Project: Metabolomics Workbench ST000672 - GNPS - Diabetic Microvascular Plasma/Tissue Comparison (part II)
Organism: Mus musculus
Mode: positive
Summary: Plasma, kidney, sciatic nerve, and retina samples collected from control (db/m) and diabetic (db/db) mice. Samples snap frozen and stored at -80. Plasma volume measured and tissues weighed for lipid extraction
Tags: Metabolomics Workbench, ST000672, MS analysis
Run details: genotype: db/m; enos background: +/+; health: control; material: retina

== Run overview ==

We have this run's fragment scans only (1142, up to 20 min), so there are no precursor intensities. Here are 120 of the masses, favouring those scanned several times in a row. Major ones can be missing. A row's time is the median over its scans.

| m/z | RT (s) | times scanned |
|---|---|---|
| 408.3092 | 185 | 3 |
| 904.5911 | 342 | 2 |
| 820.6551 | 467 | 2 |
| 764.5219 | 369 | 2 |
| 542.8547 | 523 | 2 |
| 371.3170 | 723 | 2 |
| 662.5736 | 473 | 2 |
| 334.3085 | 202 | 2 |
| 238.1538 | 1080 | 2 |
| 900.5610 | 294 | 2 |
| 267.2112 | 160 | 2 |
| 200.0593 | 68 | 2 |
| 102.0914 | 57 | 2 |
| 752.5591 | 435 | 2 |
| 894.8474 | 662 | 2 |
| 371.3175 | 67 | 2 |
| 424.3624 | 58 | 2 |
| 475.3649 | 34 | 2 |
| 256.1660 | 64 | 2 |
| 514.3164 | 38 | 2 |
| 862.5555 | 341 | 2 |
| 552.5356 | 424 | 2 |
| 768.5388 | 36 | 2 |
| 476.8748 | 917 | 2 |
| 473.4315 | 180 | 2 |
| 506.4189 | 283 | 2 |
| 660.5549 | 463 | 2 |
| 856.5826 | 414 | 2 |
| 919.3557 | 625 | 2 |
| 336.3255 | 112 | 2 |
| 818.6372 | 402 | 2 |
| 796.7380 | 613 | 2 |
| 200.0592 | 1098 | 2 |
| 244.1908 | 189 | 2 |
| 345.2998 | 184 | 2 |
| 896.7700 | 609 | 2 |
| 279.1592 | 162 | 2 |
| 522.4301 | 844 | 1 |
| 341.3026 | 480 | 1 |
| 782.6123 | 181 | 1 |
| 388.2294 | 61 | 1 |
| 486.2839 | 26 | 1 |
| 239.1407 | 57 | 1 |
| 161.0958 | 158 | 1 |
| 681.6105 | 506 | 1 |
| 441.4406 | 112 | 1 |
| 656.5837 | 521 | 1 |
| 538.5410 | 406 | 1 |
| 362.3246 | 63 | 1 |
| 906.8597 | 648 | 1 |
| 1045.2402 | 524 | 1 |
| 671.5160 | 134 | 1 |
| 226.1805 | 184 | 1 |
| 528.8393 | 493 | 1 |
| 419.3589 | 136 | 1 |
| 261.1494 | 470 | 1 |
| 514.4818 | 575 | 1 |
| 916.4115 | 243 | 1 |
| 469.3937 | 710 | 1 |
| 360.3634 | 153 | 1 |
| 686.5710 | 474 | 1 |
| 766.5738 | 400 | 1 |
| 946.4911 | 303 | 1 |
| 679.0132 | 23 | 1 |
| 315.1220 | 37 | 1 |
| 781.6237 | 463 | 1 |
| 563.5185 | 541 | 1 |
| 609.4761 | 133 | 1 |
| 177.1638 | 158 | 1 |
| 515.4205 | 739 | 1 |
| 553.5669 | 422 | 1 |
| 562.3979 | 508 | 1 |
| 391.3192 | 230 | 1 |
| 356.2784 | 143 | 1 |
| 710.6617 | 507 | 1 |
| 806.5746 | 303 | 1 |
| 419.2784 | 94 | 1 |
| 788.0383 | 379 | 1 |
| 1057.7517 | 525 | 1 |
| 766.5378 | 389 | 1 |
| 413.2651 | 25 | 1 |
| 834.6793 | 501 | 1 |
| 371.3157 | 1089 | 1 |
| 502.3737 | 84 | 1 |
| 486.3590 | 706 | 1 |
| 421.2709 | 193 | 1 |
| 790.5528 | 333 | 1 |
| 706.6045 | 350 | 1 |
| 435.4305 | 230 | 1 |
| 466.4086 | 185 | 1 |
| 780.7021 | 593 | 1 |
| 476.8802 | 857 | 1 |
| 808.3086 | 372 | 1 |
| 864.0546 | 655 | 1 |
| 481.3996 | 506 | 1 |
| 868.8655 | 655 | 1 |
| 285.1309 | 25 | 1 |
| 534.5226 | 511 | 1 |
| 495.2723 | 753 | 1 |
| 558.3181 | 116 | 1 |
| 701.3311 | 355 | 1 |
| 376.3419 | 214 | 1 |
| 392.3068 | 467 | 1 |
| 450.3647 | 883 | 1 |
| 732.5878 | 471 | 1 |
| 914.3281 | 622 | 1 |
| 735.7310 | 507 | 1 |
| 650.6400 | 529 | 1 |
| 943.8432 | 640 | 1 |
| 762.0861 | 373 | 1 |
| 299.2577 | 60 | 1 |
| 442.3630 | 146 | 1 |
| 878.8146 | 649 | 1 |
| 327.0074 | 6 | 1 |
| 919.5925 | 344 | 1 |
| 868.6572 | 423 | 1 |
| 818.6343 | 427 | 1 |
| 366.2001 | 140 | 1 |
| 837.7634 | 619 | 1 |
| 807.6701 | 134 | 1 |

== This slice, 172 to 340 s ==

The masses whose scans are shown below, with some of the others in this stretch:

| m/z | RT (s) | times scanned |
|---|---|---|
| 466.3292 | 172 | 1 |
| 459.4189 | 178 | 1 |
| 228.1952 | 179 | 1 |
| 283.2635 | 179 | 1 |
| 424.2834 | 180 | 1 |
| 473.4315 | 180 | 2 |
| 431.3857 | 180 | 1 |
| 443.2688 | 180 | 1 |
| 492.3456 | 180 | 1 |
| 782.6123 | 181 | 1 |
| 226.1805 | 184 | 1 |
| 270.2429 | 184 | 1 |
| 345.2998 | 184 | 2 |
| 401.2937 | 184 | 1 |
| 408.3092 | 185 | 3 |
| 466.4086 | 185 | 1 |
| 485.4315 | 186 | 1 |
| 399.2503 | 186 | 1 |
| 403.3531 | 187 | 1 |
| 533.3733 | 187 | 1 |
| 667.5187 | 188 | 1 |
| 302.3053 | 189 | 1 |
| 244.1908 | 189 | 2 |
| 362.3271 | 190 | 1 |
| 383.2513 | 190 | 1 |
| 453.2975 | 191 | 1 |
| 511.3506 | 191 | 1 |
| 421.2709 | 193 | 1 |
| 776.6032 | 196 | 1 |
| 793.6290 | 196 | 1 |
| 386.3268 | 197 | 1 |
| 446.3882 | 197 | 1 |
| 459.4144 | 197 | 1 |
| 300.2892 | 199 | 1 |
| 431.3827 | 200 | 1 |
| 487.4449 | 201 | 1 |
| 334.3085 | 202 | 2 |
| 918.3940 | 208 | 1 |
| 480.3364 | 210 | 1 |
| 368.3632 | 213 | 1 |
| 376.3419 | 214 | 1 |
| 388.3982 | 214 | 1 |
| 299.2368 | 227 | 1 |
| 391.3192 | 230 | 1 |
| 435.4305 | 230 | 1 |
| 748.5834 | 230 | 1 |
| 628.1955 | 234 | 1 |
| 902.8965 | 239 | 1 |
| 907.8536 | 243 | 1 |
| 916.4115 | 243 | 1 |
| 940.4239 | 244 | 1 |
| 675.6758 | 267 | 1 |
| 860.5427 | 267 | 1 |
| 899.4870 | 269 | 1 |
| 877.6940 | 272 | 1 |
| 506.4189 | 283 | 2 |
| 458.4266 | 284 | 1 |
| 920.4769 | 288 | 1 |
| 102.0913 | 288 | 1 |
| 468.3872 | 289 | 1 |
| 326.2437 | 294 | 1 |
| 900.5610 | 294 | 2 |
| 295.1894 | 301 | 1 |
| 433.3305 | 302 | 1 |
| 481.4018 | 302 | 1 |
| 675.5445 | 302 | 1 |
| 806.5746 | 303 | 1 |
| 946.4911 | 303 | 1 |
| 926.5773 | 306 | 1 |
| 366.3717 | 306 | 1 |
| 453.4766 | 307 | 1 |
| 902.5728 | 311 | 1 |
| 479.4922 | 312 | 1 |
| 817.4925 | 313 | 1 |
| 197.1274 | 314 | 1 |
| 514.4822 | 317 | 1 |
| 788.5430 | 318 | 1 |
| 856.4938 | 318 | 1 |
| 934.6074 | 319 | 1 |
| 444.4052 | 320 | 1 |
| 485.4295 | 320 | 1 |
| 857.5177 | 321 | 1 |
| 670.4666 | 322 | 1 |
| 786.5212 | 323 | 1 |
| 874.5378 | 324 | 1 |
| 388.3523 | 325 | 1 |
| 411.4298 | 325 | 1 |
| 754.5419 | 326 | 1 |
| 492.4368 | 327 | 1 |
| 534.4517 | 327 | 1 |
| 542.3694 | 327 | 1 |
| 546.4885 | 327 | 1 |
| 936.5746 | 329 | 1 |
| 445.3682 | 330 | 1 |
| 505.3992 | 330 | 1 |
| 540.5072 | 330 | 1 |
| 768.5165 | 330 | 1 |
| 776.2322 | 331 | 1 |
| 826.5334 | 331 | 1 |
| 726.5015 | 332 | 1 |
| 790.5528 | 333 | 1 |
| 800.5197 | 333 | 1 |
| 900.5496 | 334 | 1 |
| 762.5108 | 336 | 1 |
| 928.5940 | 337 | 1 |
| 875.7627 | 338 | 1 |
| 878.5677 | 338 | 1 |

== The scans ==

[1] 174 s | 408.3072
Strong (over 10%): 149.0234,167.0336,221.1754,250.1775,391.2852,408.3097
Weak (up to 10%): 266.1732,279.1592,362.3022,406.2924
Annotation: Ion C24H42NO4+, likely [M+NH4]+ of C24H38O4; structure open. Class: Benzene and substituted derivatives.
Peak assignments: 149.0234 C8H5O3+ | 167.0336 C8H7O4+ | 221.1754 C11H25O4+ | 279.1592 C16H23O4+ | 391.2852 C24H39O4+ (NH3 lost) | 408.3097 precursor

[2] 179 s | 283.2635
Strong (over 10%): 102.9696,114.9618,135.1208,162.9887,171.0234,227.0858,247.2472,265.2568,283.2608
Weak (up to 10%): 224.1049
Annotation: Unknown.

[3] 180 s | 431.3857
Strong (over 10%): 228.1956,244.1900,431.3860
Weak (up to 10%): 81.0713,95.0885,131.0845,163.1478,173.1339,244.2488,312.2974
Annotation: Small ions: 173.1339 C13H17+, 163.1478 C12H19+.

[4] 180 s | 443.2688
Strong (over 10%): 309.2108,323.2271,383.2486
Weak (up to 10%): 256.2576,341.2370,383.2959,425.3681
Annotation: Mass differences fit C2H4O2 to 383.2486. Candidate ion formulas, none certain: C21H39N4O4S+ 0.08.

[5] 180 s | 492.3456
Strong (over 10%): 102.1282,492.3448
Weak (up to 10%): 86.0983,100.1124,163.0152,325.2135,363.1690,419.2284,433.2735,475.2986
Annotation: Mass differences fit C3H9N to 433.2735. Candidate ion formulas, none certain: C25H51NO6P+ 0.60. Top candidate: [M+H]+ of C25H50NO6P. Under C25H51NO6P+: assigned ions: 433.2735 C22H42O6P+, 325.2135 C15H34O5P+, 163.0152 C5H8O4P+, 102.1282 C6H16N+, 100.1124 C6H14N+.

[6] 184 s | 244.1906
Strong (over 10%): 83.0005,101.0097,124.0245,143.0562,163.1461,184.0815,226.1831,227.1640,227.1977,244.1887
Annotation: Mass differences fit NH3 to 227.1640.

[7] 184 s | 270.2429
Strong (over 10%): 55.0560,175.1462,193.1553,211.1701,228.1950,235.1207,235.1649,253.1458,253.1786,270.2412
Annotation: Ion C16H32NO2+, likely [M+H]+ of C16H31NO2; structure open.

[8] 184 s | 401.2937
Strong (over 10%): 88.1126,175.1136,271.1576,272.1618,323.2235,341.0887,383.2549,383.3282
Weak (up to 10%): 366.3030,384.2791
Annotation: Small ions: 88.1126 C5H14N+.

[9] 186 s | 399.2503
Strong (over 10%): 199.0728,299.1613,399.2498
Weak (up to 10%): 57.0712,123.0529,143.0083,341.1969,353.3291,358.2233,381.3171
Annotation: Tentatively Tri(butoxyethyl)phosphate, CCCCOCCOP(=O)(OCCOCCCC)OCCOCCCC (C18H39O7P, [M+H]+).
Possible structures for C18H39O7P [M+H]+ (probability): Tri(butoxyethyl)phosphate, CCCCOCCOP(=O)(OCCOCCCC)OCCOCCCC 0.68 | tris[1-(2-methylpropoxy)ethyl] phosphate, CC(C)COC(C)OP(=O)(OC(C)OCC(C)C)OC(C)OCC(C)C 0.06 | other 0.26
Peak assignments: 199.0728 C6H16O5P+ | 299.1613 C12H28O6P+ | 399.2498 precursor

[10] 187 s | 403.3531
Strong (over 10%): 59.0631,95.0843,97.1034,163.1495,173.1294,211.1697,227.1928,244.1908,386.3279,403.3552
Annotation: Mass differences fit NH3 to 386.3279.

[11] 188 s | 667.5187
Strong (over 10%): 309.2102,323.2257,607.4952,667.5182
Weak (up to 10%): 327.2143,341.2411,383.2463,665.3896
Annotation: Mass differences fit C2H4O2 to 607.4952. Candidate ion formulas, none certain: C36H77O6P2+ 0.27.

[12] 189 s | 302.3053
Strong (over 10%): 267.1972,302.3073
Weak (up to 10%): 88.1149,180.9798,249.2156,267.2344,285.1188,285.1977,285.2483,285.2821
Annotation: Ion formula probably C18H40NO2+.

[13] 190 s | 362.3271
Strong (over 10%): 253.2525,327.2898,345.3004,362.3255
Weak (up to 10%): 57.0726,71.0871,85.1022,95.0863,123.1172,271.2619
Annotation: Probably MG 17:0, C20H40O4, as [M+NH4]+.
Peak assignments: 95.0863 C7H11+ | 253.2525 C17H33O+ | 271.2619 C17H35O2+ (C3H9NO2 lost) | 327.2898 C20H39O3+ (H2O + NH3 lost) | 345.3004 C20H41O4+ (NH3 lost) | 362.3255 precursor

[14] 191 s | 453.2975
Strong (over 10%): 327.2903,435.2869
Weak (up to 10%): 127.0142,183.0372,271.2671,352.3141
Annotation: Ion C22H46O7P+, likely [M+H]+ of C22H45O7P; structure open.
Possible structures for C22H45O7P [M+H]+ (probability): CCCCCCCCCCCCCCCCC(=O)OCC(O)COP(=O)(OC)OC (in silico) 0.15 | other 0.85
Peak assignments: 327.2903 C20H39O3+ | 435.2869 C22H44O6P+ (H2O lost)

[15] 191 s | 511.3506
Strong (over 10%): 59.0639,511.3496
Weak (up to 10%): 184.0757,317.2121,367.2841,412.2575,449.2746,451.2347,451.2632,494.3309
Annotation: Ion formula probably C24H52N2O7P+. This ion alone may not settle the call.

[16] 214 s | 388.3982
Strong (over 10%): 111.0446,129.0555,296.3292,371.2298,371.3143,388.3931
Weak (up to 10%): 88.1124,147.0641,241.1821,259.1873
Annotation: Small ions: 129.0555 C6H9O3+, 88.1124 C5H14N+.

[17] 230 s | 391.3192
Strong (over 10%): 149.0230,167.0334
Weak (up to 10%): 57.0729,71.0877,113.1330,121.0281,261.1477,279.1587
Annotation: Ion formula probably C25H43O3+. This scan alone may not settle the call.

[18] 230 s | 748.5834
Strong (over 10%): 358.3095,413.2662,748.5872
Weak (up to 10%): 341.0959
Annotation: Candidate ion formulas, none certain: C41H83NO8P+ 0.56. Top candidate: [M+H]+ of C41H82NO8P. Under C41H83NO8P+: assigned ions: 413.2662 C19H42O7P+, 358.3095 C24H40NO+.

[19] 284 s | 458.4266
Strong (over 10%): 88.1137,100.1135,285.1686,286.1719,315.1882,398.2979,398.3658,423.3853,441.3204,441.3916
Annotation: Not annotated.

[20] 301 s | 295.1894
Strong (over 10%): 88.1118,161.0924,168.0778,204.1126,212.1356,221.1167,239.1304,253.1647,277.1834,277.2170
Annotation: Small ions: 88.1118 C5H14N+.

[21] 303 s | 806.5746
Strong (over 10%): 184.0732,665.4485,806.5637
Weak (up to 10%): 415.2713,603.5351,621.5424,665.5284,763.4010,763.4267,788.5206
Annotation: Ion C46H81NO8P+, likely [M+H]+ of C46H80NO8P; structure open. This scan alone may not settle the call.
Peak assignments: 184.0732 C5H15NO4P+ | 603.5351 C39H71O4+ | 621.5424 C39H73O5+ | 665.5284 C40H74O5P+ | 806.5637 precursor

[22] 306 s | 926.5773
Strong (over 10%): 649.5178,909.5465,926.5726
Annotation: Ion C49H85NO13P+, likely [M+NH4]+ of C49H81O13P; structure open.
Peak assignments: 909.5465 C49H82O13P+ (NH3 lost) | 926.5726 precursor

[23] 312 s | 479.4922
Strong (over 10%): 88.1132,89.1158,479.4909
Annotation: Ion formula C31H63N2O+; adduct and structure open.
Peak assignments: 88.1132 C5H14N+ | 479.4909 precursor

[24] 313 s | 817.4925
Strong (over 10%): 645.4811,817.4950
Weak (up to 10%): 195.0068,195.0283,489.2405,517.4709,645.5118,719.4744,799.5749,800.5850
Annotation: Ion formula probably C44H75NaO10P+.
Peak assignments: 195.0283 C9H7O5+ | 817.4950 precursor

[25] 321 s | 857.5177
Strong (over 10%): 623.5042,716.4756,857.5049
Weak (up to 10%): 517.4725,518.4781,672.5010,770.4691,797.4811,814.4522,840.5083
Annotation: Probably PI 34:2, C43H79O13P, as [M+Na]+. This ion alone may not settle the call.
Peak assignments: 672.5010 C41H68O7+• | 840.5083 C43H78NaO12P+•

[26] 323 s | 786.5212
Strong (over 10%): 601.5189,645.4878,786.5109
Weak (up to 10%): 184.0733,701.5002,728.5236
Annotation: Ion formula C42H77NO10P+; adduct and structure open.
Peak assignments: 601.5189 C39H69O4+ | 645.4878 C36H70O7P+

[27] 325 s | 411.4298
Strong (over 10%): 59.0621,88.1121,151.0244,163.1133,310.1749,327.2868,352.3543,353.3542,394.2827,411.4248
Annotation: Small ions: 88.1121 C5H14N+.

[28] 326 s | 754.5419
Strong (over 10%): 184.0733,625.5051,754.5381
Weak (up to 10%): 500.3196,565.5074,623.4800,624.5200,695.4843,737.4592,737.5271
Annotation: Level 3: PC 34:4 | C42H76NO8P | [M+H]+. Sum composition; the individual chains are not resolved.
Peak assignments: 184.0733 C5H15NO4P+ | 623.4800 C37H68O5P+ | 754.5381 precursor

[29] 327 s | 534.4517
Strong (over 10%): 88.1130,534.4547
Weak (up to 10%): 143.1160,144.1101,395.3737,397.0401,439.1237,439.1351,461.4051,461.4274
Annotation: Small ions: 88.1130 C5H14N+. Candidate ion formulas, none certain: C33H60NO4+ 0.48.

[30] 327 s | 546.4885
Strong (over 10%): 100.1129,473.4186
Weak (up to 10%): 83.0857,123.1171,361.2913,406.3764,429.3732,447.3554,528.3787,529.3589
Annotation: Small ions: 123.1171 C9H15+, 100.1129 C6H14N+, 83.0857 C6H11+.

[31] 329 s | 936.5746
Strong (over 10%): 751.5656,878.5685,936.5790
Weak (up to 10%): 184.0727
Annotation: Probably PS 48:12, C54H82NO10P, as [M+H]+.
Peak assignments: 184.0727 C5H15NO4P+ | 878.5685 C52H81NO8P+ (C2H2O2 lost) | 936.5790 precursor

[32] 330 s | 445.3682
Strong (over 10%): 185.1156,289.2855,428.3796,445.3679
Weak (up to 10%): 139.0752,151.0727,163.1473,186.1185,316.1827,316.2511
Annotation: Ion formula probably C29H49O3+. This spectrum alone may not be enough to confirm it.

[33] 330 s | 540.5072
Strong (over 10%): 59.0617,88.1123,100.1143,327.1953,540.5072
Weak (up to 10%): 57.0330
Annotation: Small ions: 88.1123 C5H14N+, 57.0330 C3H5O+.

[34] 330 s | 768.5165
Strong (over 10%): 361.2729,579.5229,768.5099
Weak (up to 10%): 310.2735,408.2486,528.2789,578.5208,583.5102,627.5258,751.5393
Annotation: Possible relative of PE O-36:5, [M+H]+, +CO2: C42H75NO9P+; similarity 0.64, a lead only.

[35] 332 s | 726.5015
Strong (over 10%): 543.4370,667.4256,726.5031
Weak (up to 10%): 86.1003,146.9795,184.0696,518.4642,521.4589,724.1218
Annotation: Ion formula C38H74NNaO8P+; adduct and structure open.
Peak assignments: 521.4589 C33H61O4+ | 726.5031 precursor

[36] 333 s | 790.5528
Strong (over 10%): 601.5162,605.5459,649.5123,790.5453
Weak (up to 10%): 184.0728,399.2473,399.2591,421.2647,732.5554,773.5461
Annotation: Tentatively the lipid PS 36:2 (C42H78NO10P, [M+H]+). The selected precursor is its M+2 isotope peak.

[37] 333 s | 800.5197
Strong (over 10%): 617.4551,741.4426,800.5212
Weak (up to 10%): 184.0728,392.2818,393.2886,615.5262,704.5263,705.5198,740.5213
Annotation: Tentatively the lipid PC 36:6 (C44H76NO8P, [M+Na]+).
Peak assignments: 741.4426 C41H67NaO8P+ (C3H9N lost) | 800.5212 precursor

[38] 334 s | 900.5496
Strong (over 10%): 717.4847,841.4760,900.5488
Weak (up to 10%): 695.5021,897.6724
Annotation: Probably PC 44:12, C52H80NO8P, as [M+Na]+. This ion alone may not settle the call.
Peak assignments: 841.4760 C49H71NaO8P+ (C3H9N lost) | 900.5488 precursor

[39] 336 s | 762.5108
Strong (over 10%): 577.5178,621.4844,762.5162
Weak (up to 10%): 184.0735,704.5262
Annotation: phosphatidylethanolamine; PE 38:7; C43H72NO8P; [M+H]+.
Peak assignments: 577.5178 C37H69O4+ | 762.5162 precursor

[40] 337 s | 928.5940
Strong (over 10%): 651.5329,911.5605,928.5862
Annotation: Tentatively the lipid PI 40:6 (C49H83O13P, [M+NH4]+).
Peak assignments: 911.5605 C49H84O13P+ (NH3 lost) | 928.5862 precursor

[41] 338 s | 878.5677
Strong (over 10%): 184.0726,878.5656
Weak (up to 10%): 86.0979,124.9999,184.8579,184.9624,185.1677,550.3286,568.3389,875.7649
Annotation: Appears at about the same time as scan 38, and together they fit one molecule, C52H80NO8P, as [M+Na]+ there and [M+H]+ here. [M+H]+ of PC 44:12, C52H80NO8P (rule-based lipid annotation).
Peak assignments: 124.9999 C2H6O4P+ | 184.0726 C5H15NO4P+ | 550.3286 C30H49NO6P+ | 878.5656 precursor

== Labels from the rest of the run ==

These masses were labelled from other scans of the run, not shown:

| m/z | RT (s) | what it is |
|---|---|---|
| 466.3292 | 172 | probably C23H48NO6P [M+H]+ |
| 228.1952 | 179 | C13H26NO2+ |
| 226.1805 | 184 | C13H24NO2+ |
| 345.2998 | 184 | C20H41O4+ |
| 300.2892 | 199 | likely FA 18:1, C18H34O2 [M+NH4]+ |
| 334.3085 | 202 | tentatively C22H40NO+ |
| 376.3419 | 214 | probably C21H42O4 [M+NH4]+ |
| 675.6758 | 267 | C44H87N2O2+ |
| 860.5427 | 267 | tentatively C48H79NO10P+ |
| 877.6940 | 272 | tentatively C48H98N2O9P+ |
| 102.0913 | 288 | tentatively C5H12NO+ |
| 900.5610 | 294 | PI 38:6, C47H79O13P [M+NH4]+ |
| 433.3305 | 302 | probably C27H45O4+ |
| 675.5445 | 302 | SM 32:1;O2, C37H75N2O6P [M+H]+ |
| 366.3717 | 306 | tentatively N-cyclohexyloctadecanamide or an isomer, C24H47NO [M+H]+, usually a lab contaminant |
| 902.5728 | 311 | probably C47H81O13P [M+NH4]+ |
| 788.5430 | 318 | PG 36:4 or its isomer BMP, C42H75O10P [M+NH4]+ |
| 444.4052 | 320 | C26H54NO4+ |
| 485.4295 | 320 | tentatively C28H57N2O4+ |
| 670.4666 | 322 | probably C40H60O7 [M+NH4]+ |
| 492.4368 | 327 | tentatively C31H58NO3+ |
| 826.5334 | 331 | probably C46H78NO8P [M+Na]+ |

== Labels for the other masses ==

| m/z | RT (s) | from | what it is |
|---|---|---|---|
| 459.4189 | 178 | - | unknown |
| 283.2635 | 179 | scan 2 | unknown |
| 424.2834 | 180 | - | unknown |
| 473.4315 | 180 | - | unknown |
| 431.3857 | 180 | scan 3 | unknown |
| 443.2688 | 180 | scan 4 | unknown |
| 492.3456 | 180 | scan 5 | unknown |
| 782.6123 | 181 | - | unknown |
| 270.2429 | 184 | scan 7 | probably C16H31NO2 [M+H]+ |
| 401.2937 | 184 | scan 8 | unknown |
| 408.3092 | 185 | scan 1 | probably C24H38O4 [M+NH4]+ |
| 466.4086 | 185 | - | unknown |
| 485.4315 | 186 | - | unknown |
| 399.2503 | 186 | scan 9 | tentatively Tri(butoxyethyl)phosphate, C18H39O7P [M+H]+, usually a lab contaminant |
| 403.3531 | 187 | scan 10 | unknown |
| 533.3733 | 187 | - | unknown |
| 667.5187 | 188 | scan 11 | unknown |
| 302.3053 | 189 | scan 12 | tentatively C18H40NO2+ |
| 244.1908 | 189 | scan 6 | unknown |
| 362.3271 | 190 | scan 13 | likely MG 17:0, C20H40O4 [M+NH4]+ |
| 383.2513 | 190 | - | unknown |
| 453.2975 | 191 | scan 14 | probably C22H45O7P [M+H]+ |
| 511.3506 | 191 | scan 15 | tentatively C24H52N2O7P+ |
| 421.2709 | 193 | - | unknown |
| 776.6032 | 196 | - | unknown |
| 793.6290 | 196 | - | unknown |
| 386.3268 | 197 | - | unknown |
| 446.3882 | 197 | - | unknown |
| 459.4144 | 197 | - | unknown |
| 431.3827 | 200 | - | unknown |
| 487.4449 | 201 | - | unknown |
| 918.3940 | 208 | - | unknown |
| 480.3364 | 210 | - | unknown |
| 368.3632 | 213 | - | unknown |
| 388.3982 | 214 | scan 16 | unknown |
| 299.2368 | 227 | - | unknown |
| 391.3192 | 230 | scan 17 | tentatively C25H43O3+ |
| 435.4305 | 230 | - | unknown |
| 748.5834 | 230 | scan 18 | unknown |
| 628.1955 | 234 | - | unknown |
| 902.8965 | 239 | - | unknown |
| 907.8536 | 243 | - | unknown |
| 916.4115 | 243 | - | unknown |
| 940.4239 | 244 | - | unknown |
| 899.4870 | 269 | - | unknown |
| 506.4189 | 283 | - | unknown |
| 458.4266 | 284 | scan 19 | unknown |
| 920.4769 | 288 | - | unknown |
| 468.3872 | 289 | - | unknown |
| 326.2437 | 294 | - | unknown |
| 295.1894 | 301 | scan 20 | unknown |
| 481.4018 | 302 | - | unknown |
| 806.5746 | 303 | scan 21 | probably C46H80NO8P [M+H]+ |
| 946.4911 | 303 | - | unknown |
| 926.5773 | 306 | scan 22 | probably C49H81O13P [M+NH4]+ |
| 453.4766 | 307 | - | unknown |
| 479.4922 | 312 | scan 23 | C31H63N2O+ |
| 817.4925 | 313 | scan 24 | tentatively C44H75NaO10P+ |
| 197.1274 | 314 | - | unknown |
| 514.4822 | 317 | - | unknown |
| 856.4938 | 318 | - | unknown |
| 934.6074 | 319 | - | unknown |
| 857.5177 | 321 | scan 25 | likely PI 34:2, C43H79O13P [M+Na]+ |
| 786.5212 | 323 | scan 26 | C42H77NO10P+ |
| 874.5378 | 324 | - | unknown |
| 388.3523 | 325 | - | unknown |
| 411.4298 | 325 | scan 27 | unknown |
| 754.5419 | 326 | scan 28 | PC 34:4, C42H76NO8P [M+H]+ |
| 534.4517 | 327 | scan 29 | unknown |
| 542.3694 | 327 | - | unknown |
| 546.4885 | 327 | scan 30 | unknown |
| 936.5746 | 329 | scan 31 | likely PS 48:12, C54H82NO10P [M+H]+ |
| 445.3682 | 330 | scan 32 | tentatively C29H49O3+ |
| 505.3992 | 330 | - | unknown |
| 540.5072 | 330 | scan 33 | unknown |
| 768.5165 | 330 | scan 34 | unknown |
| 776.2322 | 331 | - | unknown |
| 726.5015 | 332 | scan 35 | C38H74NNaO8P+ |
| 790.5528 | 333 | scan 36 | perhaps an isotope peak of C42H79NO10P+ |
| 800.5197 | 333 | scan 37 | tentatively PC 36:6, C44H76NO8P [M+Na]+ |
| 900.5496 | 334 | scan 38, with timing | probably [M+Na]+ of the molecule that gives 878.5677 (PC 44:12) |
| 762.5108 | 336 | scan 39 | PE 38:7, C43H72NO8P [M+H]+ |
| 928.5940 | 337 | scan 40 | tentatively PI 40:6, C49H83O13P [M+NH4]+ |
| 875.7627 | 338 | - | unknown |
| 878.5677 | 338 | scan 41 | PC 44:12, C52H80NO8P [M+H]+ |

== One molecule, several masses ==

- At 338 s, 2 masses probably come from one molecule, PC 44:12 (C52H80NO8P): 878.5677 [M+H]+ and 900.5496 [M+Na]+.